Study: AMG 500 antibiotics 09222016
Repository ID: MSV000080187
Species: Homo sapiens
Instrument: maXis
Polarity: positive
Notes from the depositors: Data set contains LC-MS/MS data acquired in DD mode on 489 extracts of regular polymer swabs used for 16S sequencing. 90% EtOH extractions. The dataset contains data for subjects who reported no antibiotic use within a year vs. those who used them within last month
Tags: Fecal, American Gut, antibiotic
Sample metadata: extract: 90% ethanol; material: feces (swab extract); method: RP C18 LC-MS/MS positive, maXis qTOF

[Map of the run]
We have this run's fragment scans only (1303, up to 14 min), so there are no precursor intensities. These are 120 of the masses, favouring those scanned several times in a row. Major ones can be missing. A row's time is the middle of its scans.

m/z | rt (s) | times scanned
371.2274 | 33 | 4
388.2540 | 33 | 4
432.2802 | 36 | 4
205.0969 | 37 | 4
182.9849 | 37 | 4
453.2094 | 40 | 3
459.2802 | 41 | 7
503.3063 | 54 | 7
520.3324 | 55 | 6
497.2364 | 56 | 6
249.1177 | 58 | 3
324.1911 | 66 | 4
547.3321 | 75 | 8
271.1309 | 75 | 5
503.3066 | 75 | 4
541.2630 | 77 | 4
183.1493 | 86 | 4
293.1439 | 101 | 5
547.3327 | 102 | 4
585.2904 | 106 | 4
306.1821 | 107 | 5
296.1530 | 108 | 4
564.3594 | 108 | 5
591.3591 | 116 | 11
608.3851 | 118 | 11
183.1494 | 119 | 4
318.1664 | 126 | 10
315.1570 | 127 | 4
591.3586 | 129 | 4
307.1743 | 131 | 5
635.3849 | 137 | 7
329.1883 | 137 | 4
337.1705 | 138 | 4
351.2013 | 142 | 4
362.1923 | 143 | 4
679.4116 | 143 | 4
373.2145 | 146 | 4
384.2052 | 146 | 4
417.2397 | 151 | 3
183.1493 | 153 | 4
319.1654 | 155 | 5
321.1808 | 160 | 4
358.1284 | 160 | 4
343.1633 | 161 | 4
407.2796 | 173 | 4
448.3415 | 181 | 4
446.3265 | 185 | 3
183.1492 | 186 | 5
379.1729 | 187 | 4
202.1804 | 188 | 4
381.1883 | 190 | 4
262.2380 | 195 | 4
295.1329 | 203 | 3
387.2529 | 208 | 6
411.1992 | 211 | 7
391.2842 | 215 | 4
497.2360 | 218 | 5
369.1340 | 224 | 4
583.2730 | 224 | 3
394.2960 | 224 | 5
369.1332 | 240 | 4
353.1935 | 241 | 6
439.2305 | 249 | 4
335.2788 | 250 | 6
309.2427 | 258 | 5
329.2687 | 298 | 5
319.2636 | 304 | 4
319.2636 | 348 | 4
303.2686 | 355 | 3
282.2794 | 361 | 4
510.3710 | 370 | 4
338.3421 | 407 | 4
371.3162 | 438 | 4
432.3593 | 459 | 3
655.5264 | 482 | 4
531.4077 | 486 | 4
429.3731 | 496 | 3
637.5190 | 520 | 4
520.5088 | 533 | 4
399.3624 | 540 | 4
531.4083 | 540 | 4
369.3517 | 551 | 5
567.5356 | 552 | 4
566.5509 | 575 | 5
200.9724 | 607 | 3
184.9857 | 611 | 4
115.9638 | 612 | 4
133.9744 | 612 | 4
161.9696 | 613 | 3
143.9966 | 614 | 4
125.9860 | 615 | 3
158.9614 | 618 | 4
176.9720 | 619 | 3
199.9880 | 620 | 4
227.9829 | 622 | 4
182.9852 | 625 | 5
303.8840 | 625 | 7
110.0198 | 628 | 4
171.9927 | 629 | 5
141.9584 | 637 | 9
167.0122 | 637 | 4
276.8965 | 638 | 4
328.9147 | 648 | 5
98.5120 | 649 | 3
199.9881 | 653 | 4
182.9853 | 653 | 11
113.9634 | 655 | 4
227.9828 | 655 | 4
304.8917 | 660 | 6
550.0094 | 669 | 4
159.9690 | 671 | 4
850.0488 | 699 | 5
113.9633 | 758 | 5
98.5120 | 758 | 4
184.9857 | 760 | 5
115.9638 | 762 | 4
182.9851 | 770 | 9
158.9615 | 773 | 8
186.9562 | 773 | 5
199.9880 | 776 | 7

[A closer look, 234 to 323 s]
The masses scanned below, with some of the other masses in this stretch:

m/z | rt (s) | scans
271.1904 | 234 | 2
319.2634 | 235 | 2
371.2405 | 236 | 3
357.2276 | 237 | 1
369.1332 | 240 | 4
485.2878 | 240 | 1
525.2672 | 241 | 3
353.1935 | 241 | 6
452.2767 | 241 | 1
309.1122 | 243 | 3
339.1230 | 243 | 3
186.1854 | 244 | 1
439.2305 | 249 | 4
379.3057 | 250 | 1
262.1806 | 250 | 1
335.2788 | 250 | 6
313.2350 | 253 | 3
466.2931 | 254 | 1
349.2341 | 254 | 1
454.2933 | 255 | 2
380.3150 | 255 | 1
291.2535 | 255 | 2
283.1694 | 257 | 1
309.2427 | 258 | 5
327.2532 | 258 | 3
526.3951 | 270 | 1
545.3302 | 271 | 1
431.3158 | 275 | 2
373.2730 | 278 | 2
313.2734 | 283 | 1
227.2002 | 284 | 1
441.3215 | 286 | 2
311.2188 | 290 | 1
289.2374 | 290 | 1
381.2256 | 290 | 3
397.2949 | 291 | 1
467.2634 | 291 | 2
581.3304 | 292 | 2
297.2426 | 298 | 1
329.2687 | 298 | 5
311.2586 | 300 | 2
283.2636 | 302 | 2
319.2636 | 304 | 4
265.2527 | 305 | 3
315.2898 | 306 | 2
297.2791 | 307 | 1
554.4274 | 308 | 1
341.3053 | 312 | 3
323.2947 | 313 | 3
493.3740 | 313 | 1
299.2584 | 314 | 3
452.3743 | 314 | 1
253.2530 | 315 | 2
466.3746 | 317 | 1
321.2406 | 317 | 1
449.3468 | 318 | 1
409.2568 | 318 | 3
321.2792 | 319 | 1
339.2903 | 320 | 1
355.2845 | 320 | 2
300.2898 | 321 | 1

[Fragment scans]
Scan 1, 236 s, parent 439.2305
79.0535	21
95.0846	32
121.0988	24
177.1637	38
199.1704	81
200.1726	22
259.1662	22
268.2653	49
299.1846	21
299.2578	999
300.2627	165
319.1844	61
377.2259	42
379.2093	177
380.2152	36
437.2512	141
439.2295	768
Fragments: 299.2578 C18H35O3+, 199.1704 C12H23O2+. Likely formula C21H36O8 ([M+Na]+, ion C21H36NaO8+).

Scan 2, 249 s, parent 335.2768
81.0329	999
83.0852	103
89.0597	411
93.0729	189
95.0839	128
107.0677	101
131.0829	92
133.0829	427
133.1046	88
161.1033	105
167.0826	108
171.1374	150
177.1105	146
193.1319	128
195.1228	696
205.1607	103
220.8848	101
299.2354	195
Likely formula C18H38O5 ([M+H]+, ion C18H39O5+). Likely class: Organooxygen compounds. A better scan would help confirm this.
Candidates for C18H38O5 [M+H]+, with the chance of each:
- 2-[2-[2-(2-decoxyethoxy)ethoxy]ethoxy]ethanol, CCCCCCCCCCOCCOCCOCCOCCO: 44%
- 2-[2-[2-[2-(3-methylnonoxy)ethoxy]ethoxy]ethoxy]ethanol, CCCCCCC(C)CCOCCOCCOCCOCCO: 5%
- 2-[2-[2-[2-(2-methylnonoxy)ethoxy]ethoxy]ethoxy]ethanol, CCCCCCCC(C)COCCOCCOCCOCCO: 3%
- other: 48%

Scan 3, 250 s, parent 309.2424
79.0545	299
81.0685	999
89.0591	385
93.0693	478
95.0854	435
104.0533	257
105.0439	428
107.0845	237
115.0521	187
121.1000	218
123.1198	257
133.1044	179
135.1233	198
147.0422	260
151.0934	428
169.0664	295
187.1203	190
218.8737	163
Assigned product ions: 107.0845 C8H11+, 95.0854 C7H11+, 93.0693 C7H9+, 79.0545 C6H7+. The ion is C19H33O3+.

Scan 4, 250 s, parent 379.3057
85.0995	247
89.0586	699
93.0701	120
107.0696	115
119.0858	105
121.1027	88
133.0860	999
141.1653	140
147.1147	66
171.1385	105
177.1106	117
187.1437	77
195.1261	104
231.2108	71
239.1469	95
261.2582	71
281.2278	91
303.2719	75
Likely formula C20H42O6 ([M+H]+, ion C20H43O6+). Likely class: Organooxygen compounds.
Candidates for C20H42O6 [M+H]+, with the chance of each:
- 2-[2-[2-[2-(2-decoxyethoxy)ethoxy]ethoxy]ethoxy]ethanol, CCCCCCCCCCOCCOCCOCCOCCOCCO: 32%
- CC(C)CCCCCCCOCCOCCOCCOCCOCCO: 10%
- CCCCCCC(C)CCOCCOCCOCCOCCOCCO: 7%
- CCCCCCCC(C)COCCOCCOCCOCCOCCO: 5%
- CCCCCC(C)CCCOCCOCCOCCOCCOCCO: 3%
- other: 43%

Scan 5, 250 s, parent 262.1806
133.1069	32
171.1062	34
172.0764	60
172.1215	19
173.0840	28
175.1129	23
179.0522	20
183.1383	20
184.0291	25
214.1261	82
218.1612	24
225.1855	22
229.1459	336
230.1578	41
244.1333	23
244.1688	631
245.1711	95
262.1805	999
The ion is C16H24NO2+. A better scan would help confirm this.

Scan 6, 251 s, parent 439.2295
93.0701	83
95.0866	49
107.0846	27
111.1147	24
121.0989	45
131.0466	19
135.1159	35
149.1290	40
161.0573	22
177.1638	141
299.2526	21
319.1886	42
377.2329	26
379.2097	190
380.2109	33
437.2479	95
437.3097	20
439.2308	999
Peaks explained: 177.1638 C13H21+, 135.1159 C10H15+, 93.0701 C7H9+. Ion formula probably C21H36NaO8+.

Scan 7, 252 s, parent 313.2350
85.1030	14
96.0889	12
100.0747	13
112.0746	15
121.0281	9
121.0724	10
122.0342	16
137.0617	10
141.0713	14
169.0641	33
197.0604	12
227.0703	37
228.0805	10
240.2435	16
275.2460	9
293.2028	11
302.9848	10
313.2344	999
No confident match or formula.

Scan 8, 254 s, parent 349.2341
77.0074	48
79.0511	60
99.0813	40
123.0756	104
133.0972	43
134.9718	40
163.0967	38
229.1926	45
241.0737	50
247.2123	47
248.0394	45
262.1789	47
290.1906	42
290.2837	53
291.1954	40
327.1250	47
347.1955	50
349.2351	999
The ion is C19H34NaO4+. Another ion of the same compound would help confirm this.

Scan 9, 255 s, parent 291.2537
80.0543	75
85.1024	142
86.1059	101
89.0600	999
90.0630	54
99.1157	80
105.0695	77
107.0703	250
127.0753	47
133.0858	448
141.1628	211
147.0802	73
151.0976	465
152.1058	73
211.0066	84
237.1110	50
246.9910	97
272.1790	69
Likely formula C16H34O4 ([M+H]+, ion C16H35O4+). A better scan would help confirm this.

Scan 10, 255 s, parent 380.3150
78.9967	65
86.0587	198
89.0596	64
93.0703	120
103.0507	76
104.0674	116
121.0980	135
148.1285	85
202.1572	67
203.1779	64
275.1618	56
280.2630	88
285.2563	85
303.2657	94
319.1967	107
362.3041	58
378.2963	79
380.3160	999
Ion formula probably C23H42NO3+. A better scan would help confirm this.

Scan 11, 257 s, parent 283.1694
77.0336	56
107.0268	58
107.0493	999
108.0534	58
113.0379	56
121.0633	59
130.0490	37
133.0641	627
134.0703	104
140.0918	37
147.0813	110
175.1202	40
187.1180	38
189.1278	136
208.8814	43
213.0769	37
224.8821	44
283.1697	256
Tentative formulas, best first: C19H23O2+ 0.87. The first would be C19H22O2 as [M+H]+. If C19H23O2+: assigned product ions: 189.1278 C13H17O+, 147.0813 C10H11O+, 133.0641 C9H9O+, 113.0379 C9H5+, 107.0493 C7H7O+.

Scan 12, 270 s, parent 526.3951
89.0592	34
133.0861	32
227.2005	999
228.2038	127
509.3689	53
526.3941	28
Peaks explained: 509.3689 C26H53O9+, 227.2005 C14H27O2+. Likely CCCCCCCCCCCC(=O)OCCOCCOCCOCCOCCOCCOCCO or a close isomer (C26H52O9, [M+NH4]+). Likely class: Fatty Acyls.

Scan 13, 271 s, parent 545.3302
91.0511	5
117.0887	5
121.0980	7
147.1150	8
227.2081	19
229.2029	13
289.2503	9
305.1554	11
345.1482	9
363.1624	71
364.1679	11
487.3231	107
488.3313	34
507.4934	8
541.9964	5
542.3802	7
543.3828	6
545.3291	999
Fragments: 305.1554 C12H26NaO7+, 289.2503 C18H34NaO+. [M+Na]+ of C26H50O10; a weak lead is CCCCCCCCCCCC(=O)OCCOCCOCCOCCOCCOCCOCC(=O)O or something close to it.

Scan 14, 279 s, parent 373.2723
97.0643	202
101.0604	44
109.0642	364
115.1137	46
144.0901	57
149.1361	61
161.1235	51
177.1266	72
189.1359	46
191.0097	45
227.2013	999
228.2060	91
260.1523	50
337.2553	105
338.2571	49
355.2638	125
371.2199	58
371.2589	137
Tentative formulas, best first: C24H37O3+ 0.94. If C24H37O3+: peaks explained: 227.2013 C14H27O2+, 109.0642 C7H9O+.

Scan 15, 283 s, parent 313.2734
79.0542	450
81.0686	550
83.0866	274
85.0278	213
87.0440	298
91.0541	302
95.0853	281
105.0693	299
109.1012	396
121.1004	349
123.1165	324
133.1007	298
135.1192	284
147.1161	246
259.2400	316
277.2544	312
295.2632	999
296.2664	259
Fragment formulas: 295.2632 C19H35O2+, 121.1004 C9H13+, 109.1012 C8H13+, 79.0542 C6H7+. Likely formula C19H36O3 ([M+H]+, ion C19H37O3+).

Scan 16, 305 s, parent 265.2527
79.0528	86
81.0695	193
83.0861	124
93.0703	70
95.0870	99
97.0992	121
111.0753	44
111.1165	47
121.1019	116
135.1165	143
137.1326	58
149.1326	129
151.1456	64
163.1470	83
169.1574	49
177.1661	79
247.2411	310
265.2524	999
Assigned ions: 247.2411 C18H31+, 149.1326 C11H17+, 135.1165 C10H15+, 121.1019 C9H13+, 83.0861 C6H11+, 81.0695 C6H9+. The ion is C18H33O+.

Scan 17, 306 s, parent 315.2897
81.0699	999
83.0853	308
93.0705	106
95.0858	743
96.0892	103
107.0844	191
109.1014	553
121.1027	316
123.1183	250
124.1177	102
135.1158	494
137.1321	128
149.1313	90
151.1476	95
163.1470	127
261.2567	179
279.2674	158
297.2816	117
Peaks explained: 109.1014 C8H13+, 95.0858 C7H11+, 81.0699 C6H9+. Likely formula C19H38O3 ([M+H]+, ion C19H39O3+).

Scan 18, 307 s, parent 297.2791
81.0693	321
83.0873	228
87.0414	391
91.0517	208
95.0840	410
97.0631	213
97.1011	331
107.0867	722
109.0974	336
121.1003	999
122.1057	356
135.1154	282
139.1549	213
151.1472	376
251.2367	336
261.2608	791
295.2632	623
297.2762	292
Elutes with scan 17, and together they fit one molecule, C19H38O3, as [M+H]+ there and [M+H-H2O]+ here. So this ion is probably C19H37O2+.

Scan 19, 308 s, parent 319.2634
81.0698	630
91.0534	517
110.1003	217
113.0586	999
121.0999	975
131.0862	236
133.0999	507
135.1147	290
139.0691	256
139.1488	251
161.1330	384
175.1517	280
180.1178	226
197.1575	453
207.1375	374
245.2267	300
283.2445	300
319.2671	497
Assigned ions: 161.1330 C12H17+, 113.0586 C6H9O2+, 91.0534 C7H7+, 81.0698 C6H9+. The ion is C21H35O2+.

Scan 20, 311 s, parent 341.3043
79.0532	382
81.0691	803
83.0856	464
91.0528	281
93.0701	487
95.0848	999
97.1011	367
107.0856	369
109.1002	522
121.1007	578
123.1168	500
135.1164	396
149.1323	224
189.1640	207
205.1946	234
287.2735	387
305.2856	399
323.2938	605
Fragment formulas: 323.2938 C21H39O2+, 123.1168 C9H15+, 121.1007 C9H13+, 109.1002 C8H13+, 95.0848 C7H11+, 81.0691 C6H9+. Likely formula C21H40O3 ([M+H]+, ion C21H41O3+).
Candidates for C21H40O3 [M+H]+, with the chance of each:
- henicosa-12,15-diene-1,2,4-triol, CCCCCC=CCC=CCCCCCCCC(O)CC(O)CO: 27%
- henicosa-12,15-diene-1,2,3-triol, CCCCCC=CCC=CCCCCCCCCC(O)C(O)CO: 5%
- other: 68%

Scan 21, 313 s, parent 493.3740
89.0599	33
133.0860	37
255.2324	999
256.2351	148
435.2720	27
[M+H]+ of C26H52O8; a weak lead is CCCCCCCCCCCCCC(=O)OCCOCCOCCOCCOCCOCCO or something close to it. Likely class: Fatty Acyls.

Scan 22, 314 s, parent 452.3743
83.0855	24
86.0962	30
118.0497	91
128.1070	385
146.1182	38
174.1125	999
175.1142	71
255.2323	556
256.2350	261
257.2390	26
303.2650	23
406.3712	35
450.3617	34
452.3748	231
Fragments: 255.2323 C16H31O2+, 174.1125 C8H16NO3+. Ion formula probably C27H50NO4+.

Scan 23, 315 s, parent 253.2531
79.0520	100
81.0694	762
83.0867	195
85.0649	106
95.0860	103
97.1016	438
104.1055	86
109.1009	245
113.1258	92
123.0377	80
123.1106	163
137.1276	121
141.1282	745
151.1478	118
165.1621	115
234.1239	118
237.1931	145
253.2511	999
Fragments: 141.1282 C9H17O+, 81.0694 C6H9+. Ion formula probably C17H33O+.
Candidates for C17H32O [M+H]+, with the chance of each:
- heptadeca-9,12-dien-2-ol, CCCCC=CCC=CCCCCCCC(C)O: 11%
- 2-[(Z)-dec-2-enyl]-3-pentyloxirane, CCCCCCCC=CCC1OC1CCCCC: 8%
- other: 81%

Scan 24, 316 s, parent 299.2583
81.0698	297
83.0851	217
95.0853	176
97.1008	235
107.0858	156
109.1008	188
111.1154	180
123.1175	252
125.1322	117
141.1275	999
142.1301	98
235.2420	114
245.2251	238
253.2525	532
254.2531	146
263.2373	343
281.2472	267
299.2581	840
Peaks explained: 253.2525 C17H33O+, 141.1275 C9H17O+. The ion is C18H35O3+. Likely class: Fatty Acyls.

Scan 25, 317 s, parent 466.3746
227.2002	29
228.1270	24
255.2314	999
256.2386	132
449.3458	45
Peaks explained: 449.3458 C24H49O7+, 255.2314 C16H31O2+. [M+NH4]+ of C24H48O7; a weak lead is CCCCCCCCCCCCCC(=O)OCCOCCOCCOCCOCCO or something close to it. Likely class: Fatty Acyls.

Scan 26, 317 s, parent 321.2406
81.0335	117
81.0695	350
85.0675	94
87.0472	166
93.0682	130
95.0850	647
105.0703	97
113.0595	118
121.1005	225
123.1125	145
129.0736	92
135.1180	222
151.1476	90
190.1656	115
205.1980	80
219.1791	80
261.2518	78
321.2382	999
Likely formula C18H34O3 ([M+Na]+, ion C18H34NaO3+). Another ion of the same compound would help confirm this.

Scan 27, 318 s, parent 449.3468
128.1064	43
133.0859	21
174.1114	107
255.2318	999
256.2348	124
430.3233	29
Comes out with scan 25, and together they fit one molecule, C24H48O7, as [M+NH4]+ there and [M+H]+ here. The ion is then C24H49O7+.

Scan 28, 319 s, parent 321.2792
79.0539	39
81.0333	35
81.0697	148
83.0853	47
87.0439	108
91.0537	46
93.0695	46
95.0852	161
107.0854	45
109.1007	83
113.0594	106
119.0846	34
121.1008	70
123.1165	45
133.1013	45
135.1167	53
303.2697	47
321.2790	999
Peaks explained: 113.0594 C6H9O2+, 95.0852 C7H11+, 87.0439 C4H7O2+, 81.0697 C6H9+. The ion is C21H37O2+.

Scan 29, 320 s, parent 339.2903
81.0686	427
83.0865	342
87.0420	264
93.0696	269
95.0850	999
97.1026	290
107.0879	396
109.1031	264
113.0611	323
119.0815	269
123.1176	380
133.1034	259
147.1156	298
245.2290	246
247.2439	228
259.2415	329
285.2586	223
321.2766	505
Ion formula probably C21H39O3+. Another ion of the same compound would help confirm this.

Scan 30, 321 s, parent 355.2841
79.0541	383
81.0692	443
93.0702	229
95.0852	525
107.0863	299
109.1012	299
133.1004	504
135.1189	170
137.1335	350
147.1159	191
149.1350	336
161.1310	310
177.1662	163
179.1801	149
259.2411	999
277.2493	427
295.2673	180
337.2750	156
Fragment formulas: 259.2411 C19H31+, 133.1004 C10H13+, 95.0852 C7H11+. The ion is C21H39O4+.

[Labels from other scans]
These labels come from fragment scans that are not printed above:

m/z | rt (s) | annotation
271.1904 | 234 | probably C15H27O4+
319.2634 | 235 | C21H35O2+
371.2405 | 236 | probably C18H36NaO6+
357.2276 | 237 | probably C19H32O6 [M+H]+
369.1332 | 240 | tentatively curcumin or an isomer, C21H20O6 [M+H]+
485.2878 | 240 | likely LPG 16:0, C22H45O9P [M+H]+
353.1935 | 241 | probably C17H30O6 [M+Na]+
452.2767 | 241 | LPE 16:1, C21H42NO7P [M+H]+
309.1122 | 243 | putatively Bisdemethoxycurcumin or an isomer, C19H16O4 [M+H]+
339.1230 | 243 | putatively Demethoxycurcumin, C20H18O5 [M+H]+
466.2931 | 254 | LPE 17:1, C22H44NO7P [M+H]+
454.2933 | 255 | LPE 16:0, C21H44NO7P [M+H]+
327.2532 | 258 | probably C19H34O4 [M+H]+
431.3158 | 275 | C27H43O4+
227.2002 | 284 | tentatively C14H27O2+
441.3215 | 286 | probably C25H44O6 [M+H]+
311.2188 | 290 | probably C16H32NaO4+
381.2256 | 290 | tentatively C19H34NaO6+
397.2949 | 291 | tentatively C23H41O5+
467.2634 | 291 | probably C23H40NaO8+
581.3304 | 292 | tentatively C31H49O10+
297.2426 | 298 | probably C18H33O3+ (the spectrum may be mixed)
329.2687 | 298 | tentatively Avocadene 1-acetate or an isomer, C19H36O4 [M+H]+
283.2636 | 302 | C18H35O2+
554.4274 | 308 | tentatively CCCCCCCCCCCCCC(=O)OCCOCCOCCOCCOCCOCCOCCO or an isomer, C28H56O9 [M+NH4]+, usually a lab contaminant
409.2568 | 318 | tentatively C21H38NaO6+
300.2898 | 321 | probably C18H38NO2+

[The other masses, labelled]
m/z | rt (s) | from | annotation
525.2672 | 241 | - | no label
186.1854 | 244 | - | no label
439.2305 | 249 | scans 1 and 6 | probably C21H36O8 [M+Na]+
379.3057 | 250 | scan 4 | probably C20H42O6 [M+H]+
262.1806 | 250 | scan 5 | probably C16H24NO2+
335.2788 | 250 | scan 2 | probably C18H38O5 [M+H]+
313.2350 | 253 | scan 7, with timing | probably [M+Na]+ of the molecule that gives 291.2535 (C16H34O4)
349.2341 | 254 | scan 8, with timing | probably [M+Na]+ of the molecule that gives 327.2532 (C19H34O4)
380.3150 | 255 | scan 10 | tentatively C23H42NO3+
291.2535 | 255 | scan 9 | probably C16H34O4 [M+H]+
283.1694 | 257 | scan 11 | no label
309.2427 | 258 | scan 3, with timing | probably [M+H-H2O]+ of the molecule that gives 327.2532 (C19H34O4)
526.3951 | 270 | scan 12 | likely CCCCCCCCCCCC(=O)OCCOCCOCCOCCOCCOCCOCCO or an isomer, C26H52O9 [M+NH4]+, usually a lab contaminant
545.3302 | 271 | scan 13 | tentatively CCCCCCCCCCCC(=O)OCCOCCOCCOCCOCCOCCOCC(=O)O or an isomer, C26H50O10 [M+Na]+, usually a lab contaminant
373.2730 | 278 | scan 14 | no label
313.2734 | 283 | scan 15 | probably C19H36O3 [M+H]+
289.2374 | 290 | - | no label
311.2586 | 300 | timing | probably [M+H-H2O]+ of the molecule that gives 329.2687 (tentatively Avocadene 1-acetate or an isomer)
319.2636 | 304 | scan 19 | probably C21H35O2+
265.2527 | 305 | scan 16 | C18H33O+
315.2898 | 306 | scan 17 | probably C19H38O3 [M+H]+
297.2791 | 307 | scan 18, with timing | probably [M+H-H2O]+ of the molecule that gives 315.2898 (C19H38O3)
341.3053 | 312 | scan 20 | probably C21H40O3 [M+H]+
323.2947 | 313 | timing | probably [M+H-H2O]+ of the molecule that gives 341.3053 (C21H40O3)
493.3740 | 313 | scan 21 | tentatively CCCCCCCCCCCCCC(=O)OCCOCCOCCOCCOCCOCCO or an isomer, C26H52O8 [M+H]+, usually a lab contaminant
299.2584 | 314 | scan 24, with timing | probably [M+H]+ of the molecule that gives 321.2406 (C18H34O3)
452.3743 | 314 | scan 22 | tentatively C27H50NO4+
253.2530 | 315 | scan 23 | tentatively C17H33O+
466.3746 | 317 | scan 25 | tentatively CCCCCCCCCCCCCC(=O)OCCOCCOCCOCCOCCO or an isomer, C24H48O7 [M+NH4]+, usually a lab contaminant
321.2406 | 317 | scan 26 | probably C18H34O3 [M+Na]+
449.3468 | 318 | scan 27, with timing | probably [M+H]+ of the molecule that gives 466.3746 (tentatively CCCCCCCCCCCCCC(=O)OCCOCCOCCOCCOCCO or an isomer), usually a lab contaminant
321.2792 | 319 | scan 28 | C21H37O2+
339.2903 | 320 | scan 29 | tentatively C21H39O3+
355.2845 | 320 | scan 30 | C21H39O4+

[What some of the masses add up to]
- At 255 s, 2 masses probably come from one molecule, C16H34O4: 291.2535 [M+H]+ and 313.2350 [M+Na]+.
- At 258 s, 3 masses probably come from one molecule, C19H34O4: 327.2532 [M+H]+, 349.2341 [M+Na]+ and 309.2427 [M+H-H2O]+.
- At 298 s, 2 masses probably come from one molecule, tentatively Avocadene 1-acetate or an isomer (C19H36O4): 329.2687 [M+H]+ and 311.2586 [M+H-H2O]+.
- At 306 s, 2 masses probably come from one molecule, C19H38O3: 315.2898 [M+H]+ and 297.2791 [M+H-H2O]+.
- At 312 s, 2 masses probably come from one molecule, C21H40O3: 341.3053 [M+H]+ and 323.2947 [M+H-H2O]+.
- At 317 s, 2 masses probably come from one molecule, tentatively CCCCCCCCCCCCCC(=O)OCCOCCOCCOCCOCCO or an isomer (C24H48O7), usually a lab contaminant: 466.3746 [M+NH4]+ and 449.3468 [M+H]+.
- At 317 s, 2 masses probably come from one molecule, C18H34O3: 321.2406 [M+Na]+ and 299.2584 [M+H]+.